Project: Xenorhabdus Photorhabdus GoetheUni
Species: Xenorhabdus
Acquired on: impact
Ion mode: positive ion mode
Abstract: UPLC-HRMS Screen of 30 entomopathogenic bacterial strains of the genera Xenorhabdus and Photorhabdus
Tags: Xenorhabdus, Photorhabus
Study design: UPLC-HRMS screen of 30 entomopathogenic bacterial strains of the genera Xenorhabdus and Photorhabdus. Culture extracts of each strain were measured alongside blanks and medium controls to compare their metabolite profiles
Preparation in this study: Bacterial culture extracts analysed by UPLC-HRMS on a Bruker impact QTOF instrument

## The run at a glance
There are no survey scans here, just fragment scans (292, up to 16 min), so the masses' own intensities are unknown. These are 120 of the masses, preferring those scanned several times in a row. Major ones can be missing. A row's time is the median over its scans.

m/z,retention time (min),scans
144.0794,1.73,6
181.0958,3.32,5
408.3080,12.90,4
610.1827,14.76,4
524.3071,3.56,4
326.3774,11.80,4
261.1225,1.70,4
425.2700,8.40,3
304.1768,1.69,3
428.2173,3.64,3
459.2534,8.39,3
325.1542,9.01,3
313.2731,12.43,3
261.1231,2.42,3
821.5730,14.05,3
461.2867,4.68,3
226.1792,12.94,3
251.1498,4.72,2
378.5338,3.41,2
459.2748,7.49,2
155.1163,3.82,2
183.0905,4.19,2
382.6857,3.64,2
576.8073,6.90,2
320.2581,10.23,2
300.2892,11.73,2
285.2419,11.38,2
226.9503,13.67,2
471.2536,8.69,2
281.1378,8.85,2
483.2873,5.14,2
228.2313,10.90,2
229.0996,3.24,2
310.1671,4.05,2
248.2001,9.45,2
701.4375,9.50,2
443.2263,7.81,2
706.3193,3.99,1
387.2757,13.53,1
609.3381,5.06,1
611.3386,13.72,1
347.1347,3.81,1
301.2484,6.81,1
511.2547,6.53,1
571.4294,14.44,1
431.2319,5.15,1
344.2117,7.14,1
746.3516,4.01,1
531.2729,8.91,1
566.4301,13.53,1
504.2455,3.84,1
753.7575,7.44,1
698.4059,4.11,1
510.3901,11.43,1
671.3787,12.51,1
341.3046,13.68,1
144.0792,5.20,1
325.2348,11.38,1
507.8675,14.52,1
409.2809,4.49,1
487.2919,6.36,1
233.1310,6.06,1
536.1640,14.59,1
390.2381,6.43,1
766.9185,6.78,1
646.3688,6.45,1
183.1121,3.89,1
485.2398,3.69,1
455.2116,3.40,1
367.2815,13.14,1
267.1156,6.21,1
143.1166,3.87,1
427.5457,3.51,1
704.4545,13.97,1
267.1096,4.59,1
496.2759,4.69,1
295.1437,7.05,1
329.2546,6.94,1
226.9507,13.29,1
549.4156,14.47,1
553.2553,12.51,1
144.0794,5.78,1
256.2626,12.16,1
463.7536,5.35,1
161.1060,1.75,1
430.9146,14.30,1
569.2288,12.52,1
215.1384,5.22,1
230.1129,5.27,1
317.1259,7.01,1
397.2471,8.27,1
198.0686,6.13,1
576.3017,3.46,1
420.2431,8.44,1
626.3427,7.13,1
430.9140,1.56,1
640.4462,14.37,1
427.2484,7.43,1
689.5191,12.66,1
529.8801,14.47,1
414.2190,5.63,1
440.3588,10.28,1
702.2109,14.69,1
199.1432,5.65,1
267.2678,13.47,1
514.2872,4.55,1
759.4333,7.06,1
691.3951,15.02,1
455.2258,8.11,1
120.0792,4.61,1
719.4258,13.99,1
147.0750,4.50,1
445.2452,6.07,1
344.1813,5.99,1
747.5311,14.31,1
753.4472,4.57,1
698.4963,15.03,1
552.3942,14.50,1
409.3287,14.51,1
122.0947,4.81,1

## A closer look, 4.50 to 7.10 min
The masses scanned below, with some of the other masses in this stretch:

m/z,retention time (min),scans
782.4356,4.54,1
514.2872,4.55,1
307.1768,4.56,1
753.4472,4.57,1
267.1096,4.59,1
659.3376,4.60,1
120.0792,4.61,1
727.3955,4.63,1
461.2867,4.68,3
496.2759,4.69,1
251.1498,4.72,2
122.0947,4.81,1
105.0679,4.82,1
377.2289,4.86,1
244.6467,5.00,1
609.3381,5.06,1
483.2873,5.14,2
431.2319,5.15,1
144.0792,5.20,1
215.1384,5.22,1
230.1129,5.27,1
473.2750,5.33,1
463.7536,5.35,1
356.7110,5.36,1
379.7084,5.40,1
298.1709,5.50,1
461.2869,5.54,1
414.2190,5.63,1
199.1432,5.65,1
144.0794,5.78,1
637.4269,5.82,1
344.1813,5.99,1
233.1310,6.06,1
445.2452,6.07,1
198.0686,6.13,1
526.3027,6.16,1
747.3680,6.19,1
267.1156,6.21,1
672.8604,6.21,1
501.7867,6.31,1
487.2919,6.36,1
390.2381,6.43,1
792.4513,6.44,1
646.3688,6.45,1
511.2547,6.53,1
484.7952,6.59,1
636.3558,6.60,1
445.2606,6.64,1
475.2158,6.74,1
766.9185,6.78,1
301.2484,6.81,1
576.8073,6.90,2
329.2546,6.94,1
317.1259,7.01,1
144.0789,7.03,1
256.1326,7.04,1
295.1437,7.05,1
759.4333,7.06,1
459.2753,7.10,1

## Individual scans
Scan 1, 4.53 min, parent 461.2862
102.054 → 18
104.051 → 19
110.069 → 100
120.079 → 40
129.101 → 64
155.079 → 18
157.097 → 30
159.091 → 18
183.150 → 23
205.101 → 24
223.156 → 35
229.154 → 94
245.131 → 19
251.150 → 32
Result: By mass alone: 102.054 C4H8NO2+.

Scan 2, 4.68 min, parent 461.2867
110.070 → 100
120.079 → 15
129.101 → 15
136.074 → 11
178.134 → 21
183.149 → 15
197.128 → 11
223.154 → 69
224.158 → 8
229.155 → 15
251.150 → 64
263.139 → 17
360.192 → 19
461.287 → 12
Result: No confident match or formula.

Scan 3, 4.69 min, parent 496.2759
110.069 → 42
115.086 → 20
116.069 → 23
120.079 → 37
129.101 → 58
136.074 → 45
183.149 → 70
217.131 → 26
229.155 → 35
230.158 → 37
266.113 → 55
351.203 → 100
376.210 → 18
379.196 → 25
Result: Likely formula C23H37N5O7 ([M+H]+, ion C23H38N5O7+). Estimated probability 0.90. Likely class: Polypeptides. This scan alone may not settle the call.
Peak formulas, by exact mass:
  379.196: C18H27N4O5+ (C5H11NO2 lost)
  230.158: C9H20N5O2+
  217.131: C13H17N2O+
  183.149: C10H19N2O+
  136.074: C8H10NO+
  129.101: C6H13N2O+
  120.079: C8H10N+
  116.069: C5H10NO2+
  115.086: C5H11N2O+
  110.069: C5H8N3+
Ranked candidates for C23H37N5O7 [M+H]+:
  12% CCC(C)C(NC(=O)C1CCCN1C(=O)CNC(=O)C1CCC(=O)N1)C(=O)NC(C(=O)O)C(C)C (in silico)
  3% CC(C)CC(NC(=O)C1CCCN1C(=O)CNC(=O)C1CCC(=O)N1)C(=O)NC(C(=O)O)C(C)C (in silico)
  85% none of these

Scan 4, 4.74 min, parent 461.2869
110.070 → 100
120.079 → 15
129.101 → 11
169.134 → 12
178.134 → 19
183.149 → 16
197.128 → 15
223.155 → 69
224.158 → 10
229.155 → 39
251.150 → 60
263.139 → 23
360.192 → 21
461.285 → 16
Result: Best ion formula, uncertain: C23H37N6O4+. Estimated probability 0.57.
Peak formulas, by exact mass:
  461.285: precursor
  263.139: C14H19N2O3+ (C9H18N4O lost)
  229.155: C16H21O+
  197.128: C10H17N2O2+
  183.149: C10H19N2O+
  129.101: C6H13N2O+
  120.079: C8H10N+
  110.070: C5H8N3+

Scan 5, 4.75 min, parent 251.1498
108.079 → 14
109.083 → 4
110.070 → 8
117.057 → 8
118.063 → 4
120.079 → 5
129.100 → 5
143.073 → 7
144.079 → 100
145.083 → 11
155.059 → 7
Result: Ranked ion formulas (unconfirmed): C12H19N4O2+ 0.20.

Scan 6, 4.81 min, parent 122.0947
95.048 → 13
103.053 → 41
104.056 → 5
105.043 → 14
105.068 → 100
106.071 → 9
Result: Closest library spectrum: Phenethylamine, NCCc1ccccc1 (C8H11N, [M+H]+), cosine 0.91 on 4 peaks; too weak to name it. Ranked ion formulas (unconfirmed): C8H12N+ 0.55. Precursor loses NH3 to 105.068.

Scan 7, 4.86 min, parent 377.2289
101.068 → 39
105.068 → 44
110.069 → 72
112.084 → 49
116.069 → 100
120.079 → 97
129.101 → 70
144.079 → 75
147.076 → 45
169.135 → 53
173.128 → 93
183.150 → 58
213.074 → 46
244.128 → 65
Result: By mass alone: 116.069 C5H10NO2+, 101.068 C4H9N2O+.

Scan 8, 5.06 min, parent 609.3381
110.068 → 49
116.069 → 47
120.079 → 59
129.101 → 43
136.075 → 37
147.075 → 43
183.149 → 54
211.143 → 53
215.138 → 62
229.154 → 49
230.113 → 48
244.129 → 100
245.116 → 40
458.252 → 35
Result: By mass alone: 116.069 C5H10NO2+.

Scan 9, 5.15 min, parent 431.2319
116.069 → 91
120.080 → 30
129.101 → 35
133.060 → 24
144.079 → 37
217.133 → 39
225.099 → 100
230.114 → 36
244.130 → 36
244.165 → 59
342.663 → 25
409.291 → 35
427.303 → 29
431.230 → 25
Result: Ranked ion formulas (unconfirmed): C27H31N2O3+ 0.08. By mass alone: 116.069 C5H10NO2+.

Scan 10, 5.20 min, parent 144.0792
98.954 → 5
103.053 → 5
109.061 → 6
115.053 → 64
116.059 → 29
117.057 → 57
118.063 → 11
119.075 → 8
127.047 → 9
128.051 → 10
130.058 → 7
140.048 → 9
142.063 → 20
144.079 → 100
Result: Ion formula C10H10N+; adduct and structure open. This scan alone may not settle the call. Estimated probability 0.92.
Peak formulas, by exact mass:
  115.053: C9H7+ (CH3N lost)
  103.053: C8H7+ (C2H3N lost)

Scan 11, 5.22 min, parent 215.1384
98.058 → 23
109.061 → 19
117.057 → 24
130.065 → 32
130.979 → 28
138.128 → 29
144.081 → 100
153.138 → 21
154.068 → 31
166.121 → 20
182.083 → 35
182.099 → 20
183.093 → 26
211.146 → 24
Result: By mass alone: 153.138 C9H17N2+.

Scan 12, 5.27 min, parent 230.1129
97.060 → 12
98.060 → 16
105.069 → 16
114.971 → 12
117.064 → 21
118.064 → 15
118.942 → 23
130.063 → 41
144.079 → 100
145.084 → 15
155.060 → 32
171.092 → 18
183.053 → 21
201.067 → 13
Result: Unassigned.

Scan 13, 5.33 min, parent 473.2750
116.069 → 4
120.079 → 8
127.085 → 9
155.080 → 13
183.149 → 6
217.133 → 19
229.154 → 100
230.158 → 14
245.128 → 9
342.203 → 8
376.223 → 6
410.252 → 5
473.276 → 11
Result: Likely formula C25H36N4O5 ([M+H]+, ion C25H37N4O5+). This scan alone may not settle the call. Estimated probability 0.91.
Peak formulas, by exact mass:
  473.276: precursor
  217.133: C13H17N2O+
  183.149: C10H19N2O+
  155.080: C7H11N2O2+
  127.085: C6H11N2O+
  120.079: C8H10N+
  116.069: C5H10NO2+
Ranked candidates for C25H36N4O5 [M+H]+:
  17% CCC(C)C(NC(=O)C1CCCN1C(=O)C(Cc1ccccc1)NC(=O)C1CCCN1)C(=O)O (in silico)
  3% CC(C)CC(NC(=O)C1CCCN1C(=O)C(Cc1ccccc1)NC(=O)C1CCCN1)C(=O)O (in silico)
  80% none of these

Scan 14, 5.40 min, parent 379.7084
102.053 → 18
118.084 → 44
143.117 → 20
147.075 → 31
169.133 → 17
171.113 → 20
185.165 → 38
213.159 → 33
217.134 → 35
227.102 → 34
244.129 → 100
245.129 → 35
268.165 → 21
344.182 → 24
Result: By mass alone: 118.084 C5H12NO2+, 102.053 C4H8NO2+.

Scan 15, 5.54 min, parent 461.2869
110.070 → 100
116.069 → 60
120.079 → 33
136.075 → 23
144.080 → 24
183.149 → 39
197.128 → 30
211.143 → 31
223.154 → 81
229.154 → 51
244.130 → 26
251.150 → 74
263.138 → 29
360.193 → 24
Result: By mass alone: 116.069 C5H10NO2+.

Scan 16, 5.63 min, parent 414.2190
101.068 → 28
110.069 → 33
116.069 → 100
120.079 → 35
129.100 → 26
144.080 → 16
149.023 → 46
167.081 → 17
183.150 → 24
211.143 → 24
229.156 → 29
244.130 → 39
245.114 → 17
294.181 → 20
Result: Ranked ion formulas (unconfirmed): C23H32N3O2S+ 0.18. By mass alone: 116.069 C5H10NO2+, 101.068 C4H9N2O+.

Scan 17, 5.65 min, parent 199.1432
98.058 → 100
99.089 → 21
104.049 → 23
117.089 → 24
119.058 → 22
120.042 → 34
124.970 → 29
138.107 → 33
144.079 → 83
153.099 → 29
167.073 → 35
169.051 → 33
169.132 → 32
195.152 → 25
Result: Precursor loses CH2O to 169.132.

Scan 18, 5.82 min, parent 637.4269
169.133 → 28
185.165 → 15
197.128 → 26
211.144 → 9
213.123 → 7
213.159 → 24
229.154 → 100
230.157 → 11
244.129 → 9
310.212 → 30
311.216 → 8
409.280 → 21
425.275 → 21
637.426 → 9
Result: Likely formula C32H56N6O7 ([M+H]+, ion C32H57N6O7+). Estimated probability 0.84.
Peak formulas, by exact mass:
  637.426: precursor
  425.275: C21H37N4O5+
  409.280: C21H37N4O4+
  213.159: C11H21N2O2+
  213.123: C10H17N2O3+
  211.144: C11H19N2O2+
  185.165: C10H21N2O+
  169.133: C9H17N2O+

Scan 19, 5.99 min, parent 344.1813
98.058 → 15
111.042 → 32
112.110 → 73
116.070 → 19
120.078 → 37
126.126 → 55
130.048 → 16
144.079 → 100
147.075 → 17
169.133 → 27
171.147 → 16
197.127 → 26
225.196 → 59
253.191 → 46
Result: Ranked ion formulas (unconfirmed): C15H26N3O6+ 0.08. By mass alone: 126.126 C8H16N+, 116.070 C5H10NO2+, 112.110 C7H14N+.

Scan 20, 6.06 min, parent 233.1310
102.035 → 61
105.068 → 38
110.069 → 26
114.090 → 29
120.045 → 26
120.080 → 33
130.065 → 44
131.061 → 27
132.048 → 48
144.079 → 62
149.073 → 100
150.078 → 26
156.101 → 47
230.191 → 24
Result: Best ion formula, uncertain: C10H21N2O2S+. The call may need more than this one scan. Estimated probability 0.71.
Peak formulas, by exact mass:
  156.101: C8H14NO2+ (C2H7NS lost)
  149.073: C5H13N2OS+ (C5H8O lost)
  132.048: C5H10NOS+ (C5H11NO lost)
  131.061: C5H11N2S+ (C5H10O2 lost)
  120.080: C8H10N+
  120.045: C4H10NOS+ (C6H11NO lost)
  114.090: C6H12NO+ (C4H9NOS lost)
  105.068: C8H9+
  102.035: C4H8NS+ (C6H13NO2 lost)

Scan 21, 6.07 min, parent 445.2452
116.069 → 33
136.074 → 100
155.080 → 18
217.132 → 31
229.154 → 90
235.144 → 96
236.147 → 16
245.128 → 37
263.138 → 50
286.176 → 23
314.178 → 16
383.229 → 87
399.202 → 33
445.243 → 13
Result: Precursor loses C2H6O to 399.202. By mass alone: 116.069 C5H10NO2+.

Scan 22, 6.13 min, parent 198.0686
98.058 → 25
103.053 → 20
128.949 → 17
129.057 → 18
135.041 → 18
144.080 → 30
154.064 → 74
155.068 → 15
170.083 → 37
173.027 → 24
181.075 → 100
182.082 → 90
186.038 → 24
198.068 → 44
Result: No confident match or formula.

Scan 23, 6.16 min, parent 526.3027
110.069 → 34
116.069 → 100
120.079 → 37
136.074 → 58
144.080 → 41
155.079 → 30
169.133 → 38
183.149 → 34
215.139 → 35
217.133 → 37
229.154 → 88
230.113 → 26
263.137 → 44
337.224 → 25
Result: By mass alone: 116.069 C5H10NO2+.

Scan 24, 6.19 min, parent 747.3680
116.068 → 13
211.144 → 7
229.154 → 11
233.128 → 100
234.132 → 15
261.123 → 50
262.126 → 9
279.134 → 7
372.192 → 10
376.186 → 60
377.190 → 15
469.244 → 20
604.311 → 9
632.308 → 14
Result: Likely formula C39H50N6O9 ([M+H]+, ion C39H51N6O9+). Estimated probability 0.95.
Peak formulas, by exact mass:
  632.308: C34H42N5O7+ (C5H9NO2 lost)
  116.068: C5H10NO2+

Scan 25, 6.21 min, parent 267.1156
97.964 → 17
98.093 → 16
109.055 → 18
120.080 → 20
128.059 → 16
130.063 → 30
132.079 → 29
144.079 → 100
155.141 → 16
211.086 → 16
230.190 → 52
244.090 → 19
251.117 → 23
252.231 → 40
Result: Unknown.

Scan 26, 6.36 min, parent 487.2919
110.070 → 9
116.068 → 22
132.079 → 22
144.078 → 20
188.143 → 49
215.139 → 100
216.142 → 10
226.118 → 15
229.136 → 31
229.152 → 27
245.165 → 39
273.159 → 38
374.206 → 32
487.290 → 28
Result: Likely formula C26H38N4O5 ([M+H]+, ion C26H39N4O5+). Estimated probability 0.74.
Peak formulas, by exact mass:
  487.290: precursor
  273.159: C16H21N2O2+
  245.165: C15H21N2O+
  229.152: C11H21N2O3+
  188.143: C13H18N+
  132.079: C9H10N+
  116.068: C5H10NO2+
  110.070: C5H8N3+

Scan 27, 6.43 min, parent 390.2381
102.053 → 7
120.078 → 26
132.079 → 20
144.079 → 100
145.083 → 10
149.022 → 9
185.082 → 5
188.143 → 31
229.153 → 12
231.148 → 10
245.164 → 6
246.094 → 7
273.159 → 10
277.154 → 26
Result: Best ion formula, uncertain: C21H32N3O4+. Estimated probability 0.53.
Peak formulas, by exact mass:
  273.159: C16H21N2O2+ (C5H11NO2 lost)
  245.164: C15H21N2O+ (C6H11NO3 lost)
  231.148: C14H19N2O+ (C7H13NO3 lost)
  229.153: C11H21N2O3+ (C10H11NO lost)
  188.143: C13H18N+
  149.022: C8H5O3+
  132.079: C9H10N+
  120.078: C8H10N+
  102.053: C4H8NO2+

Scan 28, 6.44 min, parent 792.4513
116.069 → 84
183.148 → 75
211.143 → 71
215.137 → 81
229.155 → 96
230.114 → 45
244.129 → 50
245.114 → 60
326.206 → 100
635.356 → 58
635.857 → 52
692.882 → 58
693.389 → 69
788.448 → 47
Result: Best ion formula, uncertain: C40H63N7NaO8+. This ion alone may not settle the call. Estimated probability 0.56.
Peak formulas, by exact mass:
  183.148: C10H19N2O+
  116.069: C5H10NO2+

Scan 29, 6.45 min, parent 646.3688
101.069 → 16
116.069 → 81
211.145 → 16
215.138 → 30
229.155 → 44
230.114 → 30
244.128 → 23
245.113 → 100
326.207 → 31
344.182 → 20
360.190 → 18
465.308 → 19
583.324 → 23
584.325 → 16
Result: By mass alone: 116.069 C5H10NO2+, 101.069 C4H9N2O+.

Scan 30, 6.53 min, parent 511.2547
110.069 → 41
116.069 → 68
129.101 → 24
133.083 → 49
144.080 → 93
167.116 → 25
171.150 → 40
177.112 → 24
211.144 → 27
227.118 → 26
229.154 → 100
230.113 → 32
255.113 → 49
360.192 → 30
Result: Likely formula C27H34N4O6 ([M+H]+, ion C27H35N4O6+). This scan alone may not settle the call. Estimated probability 0.87.
Peak formulas, by exact mass:
  229.154: C11H21N2O3+
  227.118: C14H15N2O+
  167.116: C9H15N2O+
  129.101: C6H13N2O+
  116.069: C5H10NO2+
  110.069: C5H8N3+

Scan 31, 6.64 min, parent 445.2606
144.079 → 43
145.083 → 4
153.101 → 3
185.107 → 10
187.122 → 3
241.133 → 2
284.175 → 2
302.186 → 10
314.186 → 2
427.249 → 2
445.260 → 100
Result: Ranked ion formulas (unconfirmed): C24H37N4O2S+ 0.17.

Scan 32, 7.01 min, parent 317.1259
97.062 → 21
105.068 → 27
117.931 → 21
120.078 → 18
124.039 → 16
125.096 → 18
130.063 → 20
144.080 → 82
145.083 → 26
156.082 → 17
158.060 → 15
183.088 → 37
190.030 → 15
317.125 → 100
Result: Likely formula C18H18N2O2 ([M+Na]+, ion C18H18N2NaO2+). This ion alone may not settle the call. Estimated probability 0.84.
Peak formulas, by exact mass:
  317.125: precursor
  158.060: C10H8NO+ (C8H10NNaO lost)
  125.096: C8H13O+ (C10H5N2NaO lost)
  124.039: C6H6NO2+ (C12H12NNa lost)

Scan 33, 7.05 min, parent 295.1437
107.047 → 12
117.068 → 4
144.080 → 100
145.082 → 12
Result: Elutes with scan 32, and the two masses fit one molecule, C18H18N2O2, as [M+Na]+ there and [M+H]+ here. So this ion is probably C18H19N2O2+.
Peak formulas, by exact mass:
  117.068: C9H9+ (C9H10N2O2 lost)
  107.047: C7H7O+ (C11H12N2O lost)
Ranked candidates for C18H18N2O2 [M+H]+:
  18% O=C(Cc1ccccc1O)NCCc1c[nH]c2ccccc12 (in silico)
  82% none of these

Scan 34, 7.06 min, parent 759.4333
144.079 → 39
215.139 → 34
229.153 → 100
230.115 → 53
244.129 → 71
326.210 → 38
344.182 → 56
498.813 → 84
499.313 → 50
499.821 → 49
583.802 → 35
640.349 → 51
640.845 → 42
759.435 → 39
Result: Not annotated.

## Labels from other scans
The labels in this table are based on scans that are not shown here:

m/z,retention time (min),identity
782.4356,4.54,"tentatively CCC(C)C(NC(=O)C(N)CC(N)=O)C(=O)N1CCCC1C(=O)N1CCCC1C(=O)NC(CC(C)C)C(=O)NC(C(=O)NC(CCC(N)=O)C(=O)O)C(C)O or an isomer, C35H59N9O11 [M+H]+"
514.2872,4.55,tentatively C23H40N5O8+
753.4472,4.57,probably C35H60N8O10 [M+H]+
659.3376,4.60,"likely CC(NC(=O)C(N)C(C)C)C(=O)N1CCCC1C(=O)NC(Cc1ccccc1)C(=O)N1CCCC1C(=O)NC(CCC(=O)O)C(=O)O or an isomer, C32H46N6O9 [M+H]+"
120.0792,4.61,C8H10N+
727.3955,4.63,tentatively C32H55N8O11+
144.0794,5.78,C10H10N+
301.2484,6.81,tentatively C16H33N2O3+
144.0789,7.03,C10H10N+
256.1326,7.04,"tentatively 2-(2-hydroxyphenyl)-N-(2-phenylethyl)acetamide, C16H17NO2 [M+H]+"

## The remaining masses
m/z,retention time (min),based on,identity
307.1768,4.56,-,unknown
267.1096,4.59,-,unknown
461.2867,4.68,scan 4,tentatively C23H37N6O4+
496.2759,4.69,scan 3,probably C23H37N5O7 [M+H]+
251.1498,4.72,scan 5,unknown
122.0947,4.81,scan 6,unknown
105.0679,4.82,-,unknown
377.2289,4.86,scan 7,unknown
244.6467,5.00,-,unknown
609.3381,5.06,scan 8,unknown
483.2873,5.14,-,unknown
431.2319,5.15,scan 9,unknown
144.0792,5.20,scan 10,probably C10H10N+
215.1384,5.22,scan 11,unknown
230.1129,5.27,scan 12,unknown
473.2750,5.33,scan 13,probably C25H36N4O5 [M+H]+
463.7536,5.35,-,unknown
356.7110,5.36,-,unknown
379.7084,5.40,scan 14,unknown
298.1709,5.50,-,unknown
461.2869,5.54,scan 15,unknown
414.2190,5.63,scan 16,unknown
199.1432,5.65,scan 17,unknown
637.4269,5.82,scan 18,probably C32H56N6O7 [M+H]+
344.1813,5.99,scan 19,unknown
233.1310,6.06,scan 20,tentatively C10H21N2O2S+
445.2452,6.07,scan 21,unknown
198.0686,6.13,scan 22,unknown
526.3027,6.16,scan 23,unknown
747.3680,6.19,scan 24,probably C39H50N6O9 [M+H]+
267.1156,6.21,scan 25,unknown
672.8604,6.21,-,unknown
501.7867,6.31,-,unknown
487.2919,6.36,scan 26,probably C26H38N4O5 [M+H]+
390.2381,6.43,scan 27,tentatively C21H32N3O4+
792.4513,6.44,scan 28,tentatively C40H63N7NaO8+
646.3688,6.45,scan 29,unknown
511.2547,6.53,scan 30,probably C27H34N4O6 [M+H]+
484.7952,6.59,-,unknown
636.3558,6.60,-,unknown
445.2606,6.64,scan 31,unknown
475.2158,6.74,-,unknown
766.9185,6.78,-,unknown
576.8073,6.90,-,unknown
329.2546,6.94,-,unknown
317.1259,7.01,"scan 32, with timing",probably [M+Na]+ of the molecule that gives 295.1437 (C18H18N2O2)
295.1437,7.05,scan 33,probably C18H18N2O2 [M+H]+
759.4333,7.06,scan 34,unknown
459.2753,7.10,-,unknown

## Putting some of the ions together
- At 7.05 min, 2 masses probably come from one molecule, C18H18N2O2: 295.1437 [M+H]+ and 317.1259 [M+Na]+.